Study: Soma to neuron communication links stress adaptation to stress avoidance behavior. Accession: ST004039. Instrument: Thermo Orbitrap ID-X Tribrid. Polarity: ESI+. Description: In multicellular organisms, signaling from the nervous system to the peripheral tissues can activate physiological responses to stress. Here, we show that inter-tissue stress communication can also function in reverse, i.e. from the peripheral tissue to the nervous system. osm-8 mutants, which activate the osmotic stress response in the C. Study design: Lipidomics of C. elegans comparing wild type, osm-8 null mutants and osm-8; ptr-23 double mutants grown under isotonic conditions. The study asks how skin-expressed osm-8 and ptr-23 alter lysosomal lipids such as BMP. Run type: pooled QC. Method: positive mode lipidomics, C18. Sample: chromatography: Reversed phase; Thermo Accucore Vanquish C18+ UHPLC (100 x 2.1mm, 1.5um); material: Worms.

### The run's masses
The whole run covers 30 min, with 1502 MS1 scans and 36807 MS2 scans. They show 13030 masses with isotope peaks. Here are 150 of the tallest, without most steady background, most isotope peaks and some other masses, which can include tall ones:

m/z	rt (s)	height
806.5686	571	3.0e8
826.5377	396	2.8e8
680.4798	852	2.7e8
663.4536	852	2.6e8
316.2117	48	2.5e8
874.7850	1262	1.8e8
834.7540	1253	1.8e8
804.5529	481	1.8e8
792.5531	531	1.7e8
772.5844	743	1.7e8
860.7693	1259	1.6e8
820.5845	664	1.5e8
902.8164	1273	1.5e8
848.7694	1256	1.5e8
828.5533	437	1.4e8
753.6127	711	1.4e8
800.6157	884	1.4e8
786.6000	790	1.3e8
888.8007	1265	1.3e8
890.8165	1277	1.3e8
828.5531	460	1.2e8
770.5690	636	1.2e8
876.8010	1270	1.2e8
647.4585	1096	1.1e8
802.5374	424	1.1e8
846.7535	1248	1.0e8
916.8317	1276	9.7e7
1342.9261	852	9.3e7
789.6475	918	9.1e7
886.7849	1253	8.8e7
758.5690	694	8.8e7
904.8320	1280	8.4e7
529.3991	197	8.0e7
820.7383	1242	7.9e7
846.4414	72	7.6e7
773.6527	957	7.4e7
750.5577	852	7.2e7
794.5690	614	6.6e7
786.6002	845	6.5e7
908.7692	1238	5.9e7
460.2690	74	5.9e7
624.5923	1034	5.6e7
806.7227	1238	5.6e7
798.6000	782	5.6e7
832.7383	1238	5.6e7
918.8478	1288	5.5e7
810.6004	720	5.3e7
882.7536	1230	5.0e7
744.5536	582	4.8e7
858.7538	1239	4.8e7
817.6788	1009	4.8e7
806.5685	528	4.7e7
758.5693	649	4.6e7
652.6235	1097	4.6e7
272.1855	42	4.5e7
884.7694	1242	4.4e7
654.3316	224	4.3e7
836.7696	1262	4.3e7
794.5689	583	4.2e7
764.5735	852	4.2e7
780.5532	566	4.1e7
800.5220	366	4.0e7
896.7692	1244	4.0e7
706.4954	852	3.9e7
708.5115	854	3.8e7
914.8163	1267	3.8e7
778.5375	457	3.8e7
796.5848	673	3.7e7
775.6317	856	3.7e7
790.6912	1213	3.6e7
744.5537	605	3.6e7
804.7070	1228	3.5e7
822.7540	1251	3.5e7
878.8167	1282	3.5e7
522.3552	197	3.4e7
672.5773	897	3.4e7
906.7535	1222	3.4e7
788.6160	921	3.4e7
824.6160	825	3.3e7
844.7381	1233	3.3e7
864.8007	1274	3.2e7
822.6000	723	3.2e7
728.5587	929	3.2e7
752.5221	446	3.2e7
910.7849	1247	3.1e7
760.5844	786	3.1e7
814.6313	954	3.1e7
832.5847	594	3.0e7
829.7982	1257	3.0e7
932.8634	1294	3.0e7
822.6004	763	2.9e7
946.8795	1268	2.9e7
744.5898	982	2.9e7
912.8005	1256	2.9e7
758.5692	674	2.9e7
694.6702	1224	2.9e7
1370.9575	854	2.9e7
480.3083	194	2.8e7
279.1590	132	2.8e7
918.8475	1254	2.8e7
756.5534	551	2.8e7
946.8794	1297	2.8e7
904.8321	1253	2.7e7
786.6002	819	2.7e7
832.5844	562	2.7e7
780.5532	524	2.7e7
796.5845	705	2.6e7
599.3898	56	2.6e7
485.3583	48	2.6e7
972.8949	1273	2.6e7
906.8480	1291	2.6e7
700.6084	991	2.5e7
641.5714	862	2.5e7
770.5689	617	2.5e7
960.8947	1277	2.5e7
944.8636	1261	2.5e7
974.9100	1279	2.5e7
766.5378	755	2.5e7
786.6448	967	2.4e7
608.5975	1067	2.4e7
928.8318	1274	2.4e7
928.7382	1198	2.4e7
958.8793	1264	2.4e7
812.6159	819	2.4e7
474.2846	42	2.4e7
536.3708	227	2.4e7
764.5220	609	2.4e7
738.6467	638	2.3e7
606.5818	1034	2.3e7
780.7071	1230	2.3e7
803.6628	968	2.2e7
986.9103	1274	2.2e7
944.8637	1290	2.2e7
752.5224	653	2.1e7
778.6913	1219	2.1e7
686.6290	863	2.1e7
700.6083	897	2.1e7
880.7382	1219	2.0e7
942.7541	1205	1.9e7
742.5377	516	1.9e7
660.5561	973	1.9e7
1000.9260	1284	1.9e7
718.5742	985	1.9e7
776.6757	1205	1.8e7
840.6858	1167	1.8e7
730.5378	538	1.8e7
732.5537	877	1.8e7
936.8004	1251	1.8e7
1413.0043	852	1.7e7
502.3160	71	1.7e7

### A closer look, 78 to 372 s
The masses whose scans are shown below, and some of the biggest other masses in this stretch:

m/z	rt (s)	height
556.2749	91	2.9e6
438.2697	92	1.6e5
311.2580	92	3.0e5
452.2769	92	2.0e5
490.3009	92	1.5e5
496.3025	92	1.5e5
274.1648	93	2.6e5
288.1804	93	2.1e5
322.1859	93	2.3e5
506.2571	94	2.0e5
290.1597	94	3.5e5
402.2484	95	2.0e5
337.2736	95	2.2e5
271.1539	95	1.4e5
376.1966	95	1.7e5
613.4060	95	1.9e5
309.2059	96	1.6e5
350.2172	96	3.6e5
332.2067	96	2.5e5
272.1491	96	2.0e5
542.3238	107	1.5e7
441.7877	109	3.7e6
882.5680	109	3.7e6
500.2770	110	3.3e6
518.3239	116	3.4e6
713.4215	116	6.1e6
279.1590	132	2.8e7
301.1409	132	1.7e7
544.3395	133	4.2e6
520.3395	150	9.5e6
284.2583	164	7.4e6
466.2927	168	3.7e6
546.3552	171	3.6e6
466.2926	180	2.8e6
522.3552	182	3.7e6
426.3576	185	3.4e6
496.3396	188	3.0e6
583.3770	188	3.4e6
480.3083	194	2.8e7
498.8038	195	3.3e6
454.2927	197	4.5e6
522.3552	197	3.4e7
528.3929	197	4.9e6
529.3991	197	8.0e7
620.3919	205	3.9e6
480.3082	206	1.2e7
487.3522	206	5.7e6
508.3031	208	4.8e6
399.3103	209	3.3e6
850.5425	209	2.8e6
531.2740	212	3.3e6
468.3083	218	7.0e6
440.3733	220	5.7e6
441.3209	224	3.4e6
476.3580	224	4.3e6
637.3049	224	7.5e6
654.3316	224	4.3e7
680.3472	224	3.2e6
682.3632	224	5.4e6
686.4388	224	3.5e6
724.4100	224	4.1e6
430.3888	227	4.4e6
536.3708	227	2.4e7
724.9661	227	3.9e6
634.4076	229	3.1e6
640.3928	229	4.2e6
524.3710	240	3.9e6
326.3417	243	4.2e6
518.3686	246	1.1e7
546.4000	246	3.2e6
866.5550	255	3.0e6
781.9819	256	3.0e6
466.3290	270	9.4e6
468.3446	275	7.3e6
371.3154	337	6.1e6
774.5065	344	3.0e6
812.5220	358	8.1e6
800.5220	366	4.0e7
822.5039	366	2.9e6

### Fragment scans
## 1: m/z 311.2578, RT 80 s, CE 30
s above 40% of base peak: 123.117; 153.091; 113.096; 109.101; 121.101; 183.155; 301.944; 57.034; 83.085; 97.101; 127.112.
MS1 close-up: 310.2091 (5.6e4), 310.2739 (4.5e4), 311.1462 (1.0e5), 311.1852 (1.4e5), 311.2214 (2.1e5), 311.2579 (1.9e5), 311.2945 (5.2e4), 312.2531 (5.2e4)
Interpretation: Ion formula C19H35O3+; adduct and structure open. Estimated probability 0.96.
Peaks:
  57.034: C3H5O+
  83.085: C6H11+
  97.101: C7H13+
  109.101: C8H13+
  113.096: C7H13O+
  121.101: C9H13+
  123.117: C9H15+
  127.112: C8H15O+
  153.091: C9H13O2+
Ranked candidates for C19H34O3 [M+H]+:
  CCC(C)CC(C)CC(C)CC(C)C1=C(C)C(=O)C(C)(O)O1 (15%)
  [(E,5S,9S)-5,9-diethyl-3-oxotridec-10-en-5-yl] acetate, CCC=CC(CC)CCCC(CC)(CC(=O)CC)OC(C)=O (5%)
  something else (80%)

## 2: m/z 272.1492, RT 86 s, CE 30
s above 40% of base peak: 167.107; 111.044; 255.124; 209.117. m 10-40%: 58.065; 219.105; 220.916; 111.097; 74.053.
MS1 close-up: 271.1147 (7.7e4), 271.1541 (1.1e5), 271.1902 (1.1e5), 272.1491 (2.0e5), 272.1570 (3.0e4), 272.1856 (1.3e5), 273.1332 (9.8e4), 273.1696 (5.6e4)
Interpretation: Ion formula probably C13H22NO5+. Estimated probability 0.83. The spectrum may be mixed.
Peaks:
  111.044: C6H7O2+
  167.107: C10H15O2+
  209.117: C12H17O3+ loss of CH5NO2

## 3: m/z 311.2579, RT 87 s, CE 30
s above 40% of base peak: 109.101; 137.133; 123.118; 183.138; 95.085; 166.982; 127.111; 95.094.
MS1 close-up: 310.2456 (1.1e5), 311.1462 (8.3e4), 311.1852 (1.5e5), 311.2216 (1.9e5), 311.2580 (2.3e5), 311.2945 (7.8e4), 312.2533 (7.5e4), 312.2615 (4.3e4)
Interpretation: Ion formula C19H35O3+; adduct and structure open. Estimated probability 0.91.
Peaks:
  95.085: C7H11+
  109.101: C8H13+
  127.111: C8H15O+
  137.133: C10H17+
  183.138: C11H19O2+

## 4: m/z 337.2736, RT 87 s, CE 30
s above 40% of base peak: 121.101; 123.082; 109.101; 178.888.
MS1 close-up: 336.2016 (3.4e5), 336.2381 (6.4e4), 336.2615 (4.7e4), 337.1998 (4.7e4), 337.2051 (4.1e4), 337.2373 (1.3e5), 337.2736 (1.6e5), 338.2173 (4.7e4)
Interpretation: Ion formula C21H37O3+; adduct and structure open. Estimated probability 0.94.
Peaks:
  109.101: C8H13+
  121.101: C9H13+
Ranked candidates for C21H36O3 [M+H]+:
  Plakortone C, CCC=CC(CC)CC(C)CC1(CC)CC2(CC)OC(=O)CC2O1 (18%)
  5-[(E)-hexadec-14-enyl]-5-methoxyfuran-2-one, CC=CCCCCCCCCCCCCCC1(OC)C=CC(=O)O1 (4%)
  something else (78%)

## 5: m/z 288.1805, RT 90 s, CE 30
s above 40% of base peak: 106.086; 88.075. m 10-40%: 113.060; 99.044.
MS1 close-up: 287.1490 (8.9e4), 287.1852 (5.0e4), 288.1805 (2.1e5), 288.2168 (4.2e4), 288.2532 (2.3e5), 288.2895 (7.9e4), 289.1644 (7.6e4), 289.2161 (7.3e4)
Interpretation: Ion formula C14H26NO5+; adduct and structure open. Estimated probability 0.97.
Peaks:
  88.075: C4H10NO+
  99.044: C5H7O2+
  106.086: C4H12NO2+
  113.060: C6H9O2+

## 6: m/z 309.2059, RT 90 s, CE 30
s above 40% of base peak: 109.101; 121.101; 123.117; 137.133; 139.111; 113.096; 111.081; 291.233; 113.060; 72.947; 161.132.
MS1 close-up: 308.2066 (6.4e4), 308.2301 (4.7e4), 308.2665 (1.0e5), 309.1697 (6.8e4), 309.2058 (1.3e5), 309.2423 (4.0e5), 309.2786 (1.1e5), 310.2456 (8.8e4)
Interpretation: Ion formula probably C18H29O4+. Estimated probability 0.84. The spectrum may be mixed.
Peaks:
  109.101: C8H13+
  111.081: C7H11O+
  113.060: C6H9O2+
  113.096: C7H13O+
  121.101: C9H13+
  123.117: C9H15+
  137.133: C10H17+
  139.111: C9H15O+
  161.132: C12H17+

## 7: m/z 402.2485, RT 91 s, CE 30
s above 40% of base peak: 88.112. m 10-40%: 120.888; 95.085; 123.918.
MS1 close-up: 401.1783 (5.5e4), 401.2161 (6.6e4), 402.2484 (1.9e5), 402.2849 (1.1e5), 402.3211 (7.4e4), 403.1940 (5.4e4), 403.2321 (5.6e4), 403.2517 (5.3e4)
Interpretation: Ion formula probably C20H36NO7+. Another ion of the same compound would help confirm this. Estimated probability 0.71. The spectrum may be mixed.
Peaks:
  88.112: C5H14N+
  95.085: C7H11+

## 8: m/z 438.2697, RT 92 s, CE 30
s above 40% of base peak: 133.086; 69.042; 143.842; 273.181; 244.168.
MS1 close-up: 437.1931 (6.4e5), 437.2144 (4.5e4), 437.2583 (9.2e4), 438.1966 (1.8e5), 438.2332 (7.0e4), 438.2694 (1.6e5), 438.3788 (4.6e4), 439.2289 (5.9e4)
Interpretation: Ion formula probably C20H40NO9+. Another ion of the same compound would help confirm this. The spectrum may be mixed.

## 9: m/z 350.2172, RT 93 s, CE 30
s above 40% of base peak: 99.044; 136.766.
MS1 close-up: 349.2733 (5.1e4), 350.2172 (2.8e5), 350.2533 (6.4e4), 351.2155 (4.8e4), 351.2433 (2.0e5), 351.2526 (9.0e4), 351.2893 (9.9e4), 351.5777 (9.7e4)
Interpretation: Ion formula probably C16H32NO7+. Another ion of the same compound would help confirm this. Estimated probability 0.68.
Peaks:
  99.044: C5H7O2+

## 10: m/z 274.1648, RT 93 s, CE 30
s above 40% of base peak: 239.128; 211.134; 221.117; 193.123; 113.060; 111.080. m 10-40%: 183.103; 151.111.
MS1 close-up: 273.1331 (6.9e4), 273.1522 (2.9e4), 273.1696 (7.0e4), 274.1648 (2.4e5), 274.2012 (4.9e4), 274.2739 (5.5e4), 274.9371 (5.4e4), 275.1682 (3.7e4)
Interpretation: C13H24NO5+; most likely C13H20O5 as [M+NH4]+. No structure assigned. Estimated probability 0.94.
Peaks:
  111.080: C7H11O+
  113.060: C6H9O2+
  151.111: C10H15O+
  193.123: C12H17O2+
  221.117: C13H17O3+ loss of 2 H2O + NH3
  239.128: C13H19O4+ loss of H2O + NH3
Ranked candidates for C13H20O5 [M+NH4]+:
  CC1CC(C)(C2OC(=O)C(C)C(O)C2C)OC1=O (19%)
  CC(=O)C1(C)CC2(O)CC(C)(C(C)=O)OC2(C)O1 (8%)
  something else (73%)

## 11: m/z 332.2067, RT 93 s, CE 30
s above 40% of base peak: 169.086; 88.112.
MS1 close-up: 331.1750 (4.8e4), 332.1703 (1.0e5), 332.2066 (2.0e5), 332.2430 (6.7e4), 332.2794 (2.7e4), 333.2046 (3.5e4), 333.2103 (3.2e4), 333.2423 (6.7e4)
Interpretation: Ion formula probably C16H30NO6+. This scan alone may not settle the call. Estimated probability 0.69. The spectrum may be mixed.
Peaks:
  88.112: C5H14N+
  169.086: C9H13O3+

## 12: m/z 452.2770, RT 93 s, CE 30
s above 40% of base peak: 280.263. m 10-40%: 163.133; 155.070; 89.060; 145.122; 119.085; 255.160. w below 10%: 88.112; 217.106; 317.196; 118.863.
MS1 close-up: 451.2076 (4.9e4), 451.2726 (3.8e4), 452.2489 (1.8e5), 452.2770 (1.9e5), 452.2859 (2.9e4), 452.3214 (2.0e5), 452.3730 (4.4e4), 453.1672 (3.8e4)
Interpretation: Ion formula probably C21H43NO7P+. This spectrum alone may not be enough to confirm it. Estimated probability 0.77. The spectrum may be mixed.
Peaks:
  88.112: C5H14N+
  89.060: C4H9O2+
  119.085: C9H11+
  145.122: C8H17O2+
  155.070: C8H11O3+
  163.133: C8H19O3+
  280.263: C18H34NO+

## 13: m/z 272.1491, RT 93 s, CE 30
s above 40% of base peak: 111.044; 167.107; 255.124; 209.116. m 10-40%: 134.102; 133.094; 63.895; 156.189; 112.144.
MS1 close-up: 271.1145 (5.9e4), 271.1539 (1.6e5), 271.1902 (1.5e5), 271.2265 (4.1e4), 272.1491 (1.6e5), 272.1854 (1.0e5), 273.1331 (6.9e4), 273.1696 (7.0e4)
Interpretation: C13H22NO5+; most likely C13H18O5 as [M+NH4]+. No structure assigned. This scan alone may not settle the call. Estimated probability 0.86. The spectrum may be mixed.
Peaks:
  111.044: C6H7O2+
  167.107: C10H15O2+
  209.116: C12H17O3+ loss of CH5NO2

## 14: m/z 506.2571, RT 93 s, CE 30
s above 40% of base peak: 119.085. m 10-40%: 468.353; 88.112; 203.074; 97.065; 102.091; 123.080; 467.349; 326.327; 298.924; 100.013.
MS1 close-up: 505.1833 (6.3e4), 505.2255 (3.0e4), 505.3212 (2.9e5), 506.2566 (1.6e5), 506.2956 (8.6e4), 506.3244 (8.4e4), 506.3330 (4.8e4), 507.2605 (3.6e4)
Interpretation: Low-mass fragments fit 123.080 C8H11O+, 119.085 C9H11+, 102.091 C5H12NO+, 97.065 C6H9O+, 88.112 C5H14N+. Formula: undetermined. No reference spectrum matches. The spectrum may be mixed.

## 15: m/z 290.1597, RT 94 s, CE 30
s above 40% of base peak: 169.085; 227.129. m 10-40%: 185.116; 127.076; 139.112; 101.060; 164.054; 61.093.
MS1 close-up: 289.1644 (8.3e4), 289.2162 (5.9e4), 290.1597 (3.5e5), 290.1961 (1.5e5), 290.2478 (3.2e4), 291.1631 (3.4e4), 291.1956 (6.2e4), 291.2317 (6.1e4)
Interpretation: C13H24NO6+; most likely C13H20O6 as [M+NH4]+. No structure assigned. Estimated probability 0.83.
Peaks:
  101.060: C5H9O2+
  127.076: C7H11O2+
  139.112: C9H15O+
  169.085: C9H13O3+
  185.116: C10H17O3+

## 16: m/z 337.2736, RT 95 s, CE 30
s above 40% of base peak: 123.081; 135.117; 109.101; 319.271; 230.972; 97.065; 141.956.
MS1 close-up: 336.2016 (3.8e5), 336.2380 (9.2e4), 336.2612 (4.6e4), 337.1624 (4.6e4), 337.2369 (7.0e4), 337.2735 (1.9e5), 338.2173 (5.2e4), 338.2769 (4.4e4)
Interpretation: Ion formula probably C21H37O3+. The spectrum may be mixed.

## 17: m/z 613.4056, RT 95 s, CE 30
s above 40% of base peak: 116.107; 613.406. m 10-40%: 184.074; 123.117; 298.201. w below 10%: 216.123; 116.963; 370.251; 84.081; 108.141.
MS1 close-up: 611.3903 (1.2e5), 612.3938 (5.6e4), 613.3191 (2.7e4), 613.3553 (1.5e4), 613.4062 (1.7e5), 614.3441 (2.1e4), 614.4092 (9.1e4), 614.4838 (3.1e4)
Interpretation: C32H57N2O9+; most likely C32H56N2O9 as [M+H]+. No structure assigned. Estimated probability 0.74.
Peaks:
  84.081: C5H10N+
  116.107: C6H14NO+
  123.117: C9H15+
  216.123: C10H18NO4+
  298.201: C16H28NO4+
  613.406: precursor

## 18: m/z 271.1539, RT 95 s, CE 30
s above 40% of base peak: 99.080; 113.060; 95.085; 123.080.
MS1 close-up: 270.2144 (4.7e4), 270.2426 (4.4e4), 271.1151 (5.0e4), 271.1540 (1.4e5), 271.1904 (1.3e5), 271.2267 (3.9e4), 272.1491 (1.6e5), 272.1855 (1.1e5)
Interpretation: Ion formula C14H23O5+; adduct and structure open. Estimated probability 0.91.
Peaks:
  95.085: C7H11+
  99.080: C6H11O+
  113.060: C6H9O2+
  123.080: C8H11O+

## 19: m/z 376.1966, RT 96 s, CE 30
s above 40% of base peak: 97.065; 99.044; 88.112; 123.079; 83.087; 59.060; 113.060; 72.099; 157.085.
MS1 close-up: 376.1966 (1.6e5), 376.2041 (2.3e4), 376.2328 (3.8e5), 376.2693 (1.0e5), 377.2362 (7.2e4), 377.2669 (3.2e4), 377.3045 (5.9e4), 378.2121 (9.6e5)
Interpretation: Ion formula probably C17H30NO8+. Estimated probability 0.62. The spectrum may be mixed.
Peaks:
  88.112: C5H14N+
  97.065: C6H9O+
  99.044: C5H7O2+
  113.060: C6H9O2+
  123.079: C8H11O+
  157.085: C8H13O3+

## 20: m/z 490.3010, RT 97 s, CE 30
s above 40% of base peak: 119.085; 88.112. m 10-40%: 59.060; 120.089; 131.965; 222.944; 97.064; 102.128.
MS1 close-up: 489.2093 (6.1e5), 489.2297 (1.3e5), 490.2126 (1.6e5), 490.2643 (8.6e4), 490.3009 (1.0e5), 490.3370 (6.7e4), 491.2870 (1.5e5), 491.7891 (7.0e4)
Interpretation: Low-mass fragments fit 102.128 C6H16N+, 97.064 C6H9O+, 88.112 C5H14N+, 59.060 C2H7N2+. Formula: undetermined. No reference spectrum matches. The spectrum may be mixed.

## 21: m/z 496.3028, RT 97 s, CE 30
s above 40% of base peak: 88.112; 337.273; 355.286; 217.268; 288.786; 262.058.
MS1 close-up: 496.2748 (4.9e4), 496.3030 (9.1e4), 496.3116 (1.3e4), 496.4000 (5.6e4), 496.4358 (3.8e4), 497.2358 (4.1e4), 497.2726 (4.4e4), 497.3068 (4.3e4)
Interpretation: Ion formula probably C23H47NO8P+. This scan alone may not settle the call. The spectrum may be mixed.

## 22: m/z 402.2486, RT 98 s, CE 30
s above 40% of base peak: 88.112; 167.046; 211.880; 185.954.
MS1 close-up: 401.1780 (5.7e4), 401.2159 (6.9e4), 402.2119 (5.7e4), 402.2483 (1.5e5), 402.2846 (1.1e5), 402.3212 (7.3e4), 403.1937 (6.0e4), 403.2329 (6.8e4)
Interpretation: Ion formula probably C20H36NO7+. This scan alone may not settle the call. Much of the strong signal is not assigned to this ion. The spectrum may be mixed.

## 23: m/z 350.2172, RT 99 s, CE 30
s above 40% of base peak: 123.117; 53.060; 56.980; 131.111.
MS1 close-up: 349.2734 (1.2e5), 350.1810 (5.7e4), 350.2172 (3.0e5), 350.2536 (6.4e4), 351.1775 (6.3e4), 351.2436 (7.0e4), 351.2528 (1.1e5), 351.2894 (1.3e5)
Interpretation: Ion formula probably C16H32NO7+. Another ion of the same compound would help confirm this.

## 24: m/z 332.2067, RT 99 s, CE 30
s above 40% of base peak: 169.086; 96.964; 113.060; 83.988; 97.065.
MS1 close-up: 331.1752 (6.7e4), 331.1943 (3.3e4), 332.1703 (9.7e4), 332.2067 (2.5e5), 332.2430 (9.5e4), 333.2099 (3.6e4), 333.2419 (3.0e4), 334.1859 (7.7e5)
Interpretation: Ion formula probably C16H30NO6+. Estimated probability 0.65.
Peaks:
  97.065: C6H9O+
  113.060: C6H9O2+
  169.086: C9H13O3+

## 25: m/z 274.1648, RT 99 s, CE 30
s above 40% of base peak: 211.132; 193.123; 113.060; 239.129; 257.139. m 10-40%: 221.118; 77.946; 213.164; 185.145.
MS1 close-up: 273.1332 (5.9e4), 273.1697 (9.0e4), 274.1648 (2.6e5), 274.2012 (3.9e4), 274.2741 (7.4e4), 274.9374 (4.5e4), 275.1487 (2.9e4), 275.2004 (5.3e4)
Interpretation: Ion formula C13H24NO5+; adduct and structure open. This scan alone may not settle the call.

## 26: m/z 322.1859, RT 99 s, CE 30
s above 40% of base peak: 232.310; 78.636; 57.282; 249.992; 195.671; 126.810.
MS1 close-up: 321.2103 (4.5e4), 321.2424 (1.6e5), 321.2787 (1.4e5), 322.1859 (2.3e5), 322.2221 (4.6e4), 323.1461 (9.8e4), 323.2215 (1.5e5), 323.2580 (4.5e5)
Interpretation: Ion formula probably C14H28NO7+. Another ion of the same compound would help confirm this. Much of the strong signal is not assigned to this ion.

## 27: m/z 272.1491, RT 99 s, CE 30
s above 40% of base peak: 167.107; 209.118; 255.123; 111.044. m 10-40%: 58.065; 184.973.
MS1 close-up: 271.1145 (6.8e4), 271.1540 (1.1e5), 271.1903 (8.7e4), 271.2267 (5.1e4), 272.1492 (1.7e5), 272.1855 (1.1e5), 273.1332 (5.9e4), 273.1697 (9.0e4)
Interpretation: Ion formula probably C13H22NO5+. Estimated probability 0.83. The spectrum may be mixed.
Peaks:
  111.044: C6H7O2+
  167.107: C10H15O2+
  255.123: C13H19O5+ loss of NH3

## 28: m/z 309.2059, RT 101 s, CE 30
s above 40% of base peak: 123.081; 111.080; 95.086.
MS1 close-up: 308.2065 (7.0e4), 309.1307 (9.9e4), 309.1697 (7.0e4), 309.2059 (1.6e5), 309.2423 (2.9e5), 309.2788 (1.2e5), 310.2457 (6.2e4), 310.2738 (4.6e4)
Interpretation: Ion formula probably C18H29O4+. Estimated probability 0.70. The spectrum may be mixed.
Peaks:
  95.086: C7H11+
  111.080: C7H11O+
  123.081: C8H11O+
Ranked candidates for C18H28O4 [M+H]+:
  C=C(C)C(=O)OC1CCC(COCC2CCC3OC3C2)CC1 (9%)
  C=C(C)C(=O)OC1CCCC(COCC2CCC3OC3C2)C1 (4%)
  COC1C(=O)CCC2(CO2)C1C(C)(C)OCC=C1CCCC1 (3%)
  something else (84%)

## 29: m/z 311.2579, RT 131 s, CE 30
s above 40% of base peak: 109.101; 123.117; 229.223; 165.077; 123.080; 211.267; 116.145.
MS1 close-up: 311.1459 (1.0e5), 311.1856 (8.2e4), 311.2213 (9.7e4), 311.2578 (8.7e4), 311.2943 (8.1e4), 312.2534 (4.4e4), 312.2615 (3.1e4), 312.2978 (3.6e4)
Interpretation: Ion formula probably C19H35O3+. Possibly formed in the source. The spectrum may be mixed.

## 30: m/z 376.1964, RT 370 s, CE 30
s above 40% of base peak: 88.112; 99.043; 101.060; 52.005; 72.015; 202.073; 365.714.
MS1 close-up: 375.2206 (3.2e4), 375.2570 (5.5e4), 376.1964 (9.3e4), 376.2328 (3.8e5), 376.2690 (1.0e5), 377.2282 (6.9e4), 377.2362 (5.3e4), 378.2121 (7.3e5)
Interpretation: Ion formula probably C17H30NO8+. This scan alone may not settle the call. Estimated probability 0.84. The spectrum may be mixed.
Peaks:
  99.043: C5H7O2+
  101.060: C5H9O2+

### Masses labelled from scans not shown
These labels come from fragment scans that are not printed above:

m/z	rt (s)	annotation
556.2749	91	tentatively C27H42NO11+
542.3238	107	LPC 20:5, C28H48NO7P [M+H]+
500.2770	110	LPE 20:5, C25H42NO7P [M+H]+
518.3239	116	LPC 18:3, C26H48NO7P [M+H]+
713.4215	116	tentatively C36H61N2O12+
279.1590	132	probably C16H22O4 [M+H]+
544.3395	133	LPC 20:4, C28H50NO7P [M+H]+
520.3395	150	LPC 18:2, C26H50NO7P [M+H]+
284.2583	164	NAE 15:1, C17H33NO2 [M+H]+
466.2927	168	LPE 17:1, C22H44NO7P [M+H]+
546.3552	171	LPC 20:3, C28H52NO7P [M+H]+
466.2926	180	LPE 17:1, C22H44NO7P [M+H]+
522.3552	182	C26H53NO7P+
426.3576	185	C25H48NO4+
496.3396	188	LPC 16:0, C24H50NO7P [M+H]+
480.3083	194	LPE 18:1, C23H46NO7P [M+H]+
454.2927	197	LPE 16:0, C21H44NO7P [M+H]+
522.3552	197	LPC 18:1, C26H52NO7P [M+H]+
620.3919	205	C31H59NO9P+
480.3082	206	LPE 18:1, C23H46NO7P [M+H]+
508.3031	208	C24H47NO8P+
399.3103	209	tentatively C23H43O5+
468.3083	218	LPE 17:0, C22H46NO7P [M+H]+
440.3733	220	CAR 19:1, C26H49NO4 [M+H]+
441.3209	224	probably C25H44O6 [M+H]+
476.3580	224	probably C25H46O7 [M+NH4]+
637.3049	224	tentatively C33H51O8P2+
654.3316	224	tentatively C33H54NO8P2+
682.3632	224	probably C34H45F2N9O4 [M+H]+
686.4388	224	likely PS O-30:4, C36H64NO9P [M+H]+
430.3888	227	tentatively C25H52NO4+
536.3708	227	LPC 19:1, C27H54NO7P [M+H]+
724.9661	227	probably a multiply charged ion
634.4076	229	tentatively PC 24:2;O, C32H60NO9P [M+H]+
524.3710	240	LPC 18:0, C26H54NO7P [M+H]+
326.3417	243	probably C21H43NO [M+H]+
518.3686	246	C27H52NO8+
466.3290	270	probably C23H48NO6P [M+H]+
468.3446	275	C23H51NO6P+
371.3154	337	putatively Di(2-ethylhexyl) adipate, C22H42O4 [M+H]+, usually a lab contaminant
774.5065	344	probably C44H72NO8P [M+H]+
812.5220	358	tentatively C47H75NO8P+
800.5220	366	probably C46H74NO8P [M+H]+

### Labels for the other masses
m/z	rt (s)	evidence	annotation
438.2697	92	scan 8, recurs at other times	tentatively C20H40NO9+ (the spectrum may be mixed) (perhaps background, or a peak's tail)
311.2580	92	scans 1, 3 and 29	C19H35O3+
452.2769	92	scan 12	tentatively C21H43NO7P+ (the spectrum may be mixed)
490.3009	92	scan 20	no label
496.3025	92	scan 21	tentatively C23H47NO8P+ (the spectrum may be mixed)
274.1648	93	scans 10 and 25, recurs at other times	probably C13H20O5 [M+NH4]+ (perhaps background, or a peak's tail)
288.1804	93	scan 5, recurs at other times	C14H26NO5+ (perhaps background, or a peak's tail)
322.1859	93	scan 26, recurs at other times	tentatively C14H28NO7+ (the spectrum may be mixed) (perhaps background, or a peak's tail)
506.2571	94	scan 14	no label
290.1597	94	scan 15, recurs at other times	probably C13H20O6 [M+NH4]+ (perhaps background, or a peak's tail)
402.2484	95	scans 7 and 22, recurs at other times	tentatively C20H36NO7+ (the spectrum may be mixed) (perhaps background, or a peak's tail)
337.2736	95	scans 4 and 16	C21H37O3+
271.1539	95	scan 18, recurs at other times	C14H23O5+ (perhaps background, or a peak's tail)
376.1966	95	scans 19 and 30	tentatively C17H30NO8+ (the spectrum may be mixed)
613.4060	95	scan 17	probably C32H56N2O9 [M+H]+
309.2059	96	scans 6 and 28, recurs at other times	tentatively C18H29O4+ (the spectrum may be mixed) (perhaps background, or a peak's tail)
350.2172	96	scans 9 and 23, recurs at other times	tentatively C16H32NO7+ (perhaps background, or a peak's tail)
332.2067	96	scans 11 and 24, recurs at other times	tentatively C16H30NO6+ (the spectrum may be mixed) (perhaps background, or a peak's tail)
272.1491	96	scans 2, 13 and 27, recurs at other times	probably C13H18O5 [M+NH4]+ (the spectrum may be mixed) (perhaps background, or a peak's tail)
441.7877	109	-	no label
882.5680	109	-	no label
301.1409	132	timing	probably [M+Na]+ of the molecule that gives 279.1590 (C16H22O4)
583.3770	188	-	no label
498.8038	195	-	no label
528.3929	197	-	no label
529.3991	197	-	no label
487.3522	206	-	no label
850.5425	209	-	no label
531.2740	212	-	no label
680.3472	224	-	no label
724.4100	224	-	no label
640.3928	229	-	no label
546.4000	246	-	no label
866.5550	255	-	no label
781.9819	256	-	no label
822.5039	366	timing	probably [M+Na]+ of the molecule that gives 800.5220 (C46H74NO8P)

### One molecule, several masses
- At 132 s, 2 masses probably come from one molecule, C16H22O4: 279.1590 [M+H]+ and 301.1409 [M+Na]+.
- At 366 s, 2 masses probably come from one molecule, C46H74NO8P: 800.5220 [M+H]+ and 822.5039 [M+Na]+.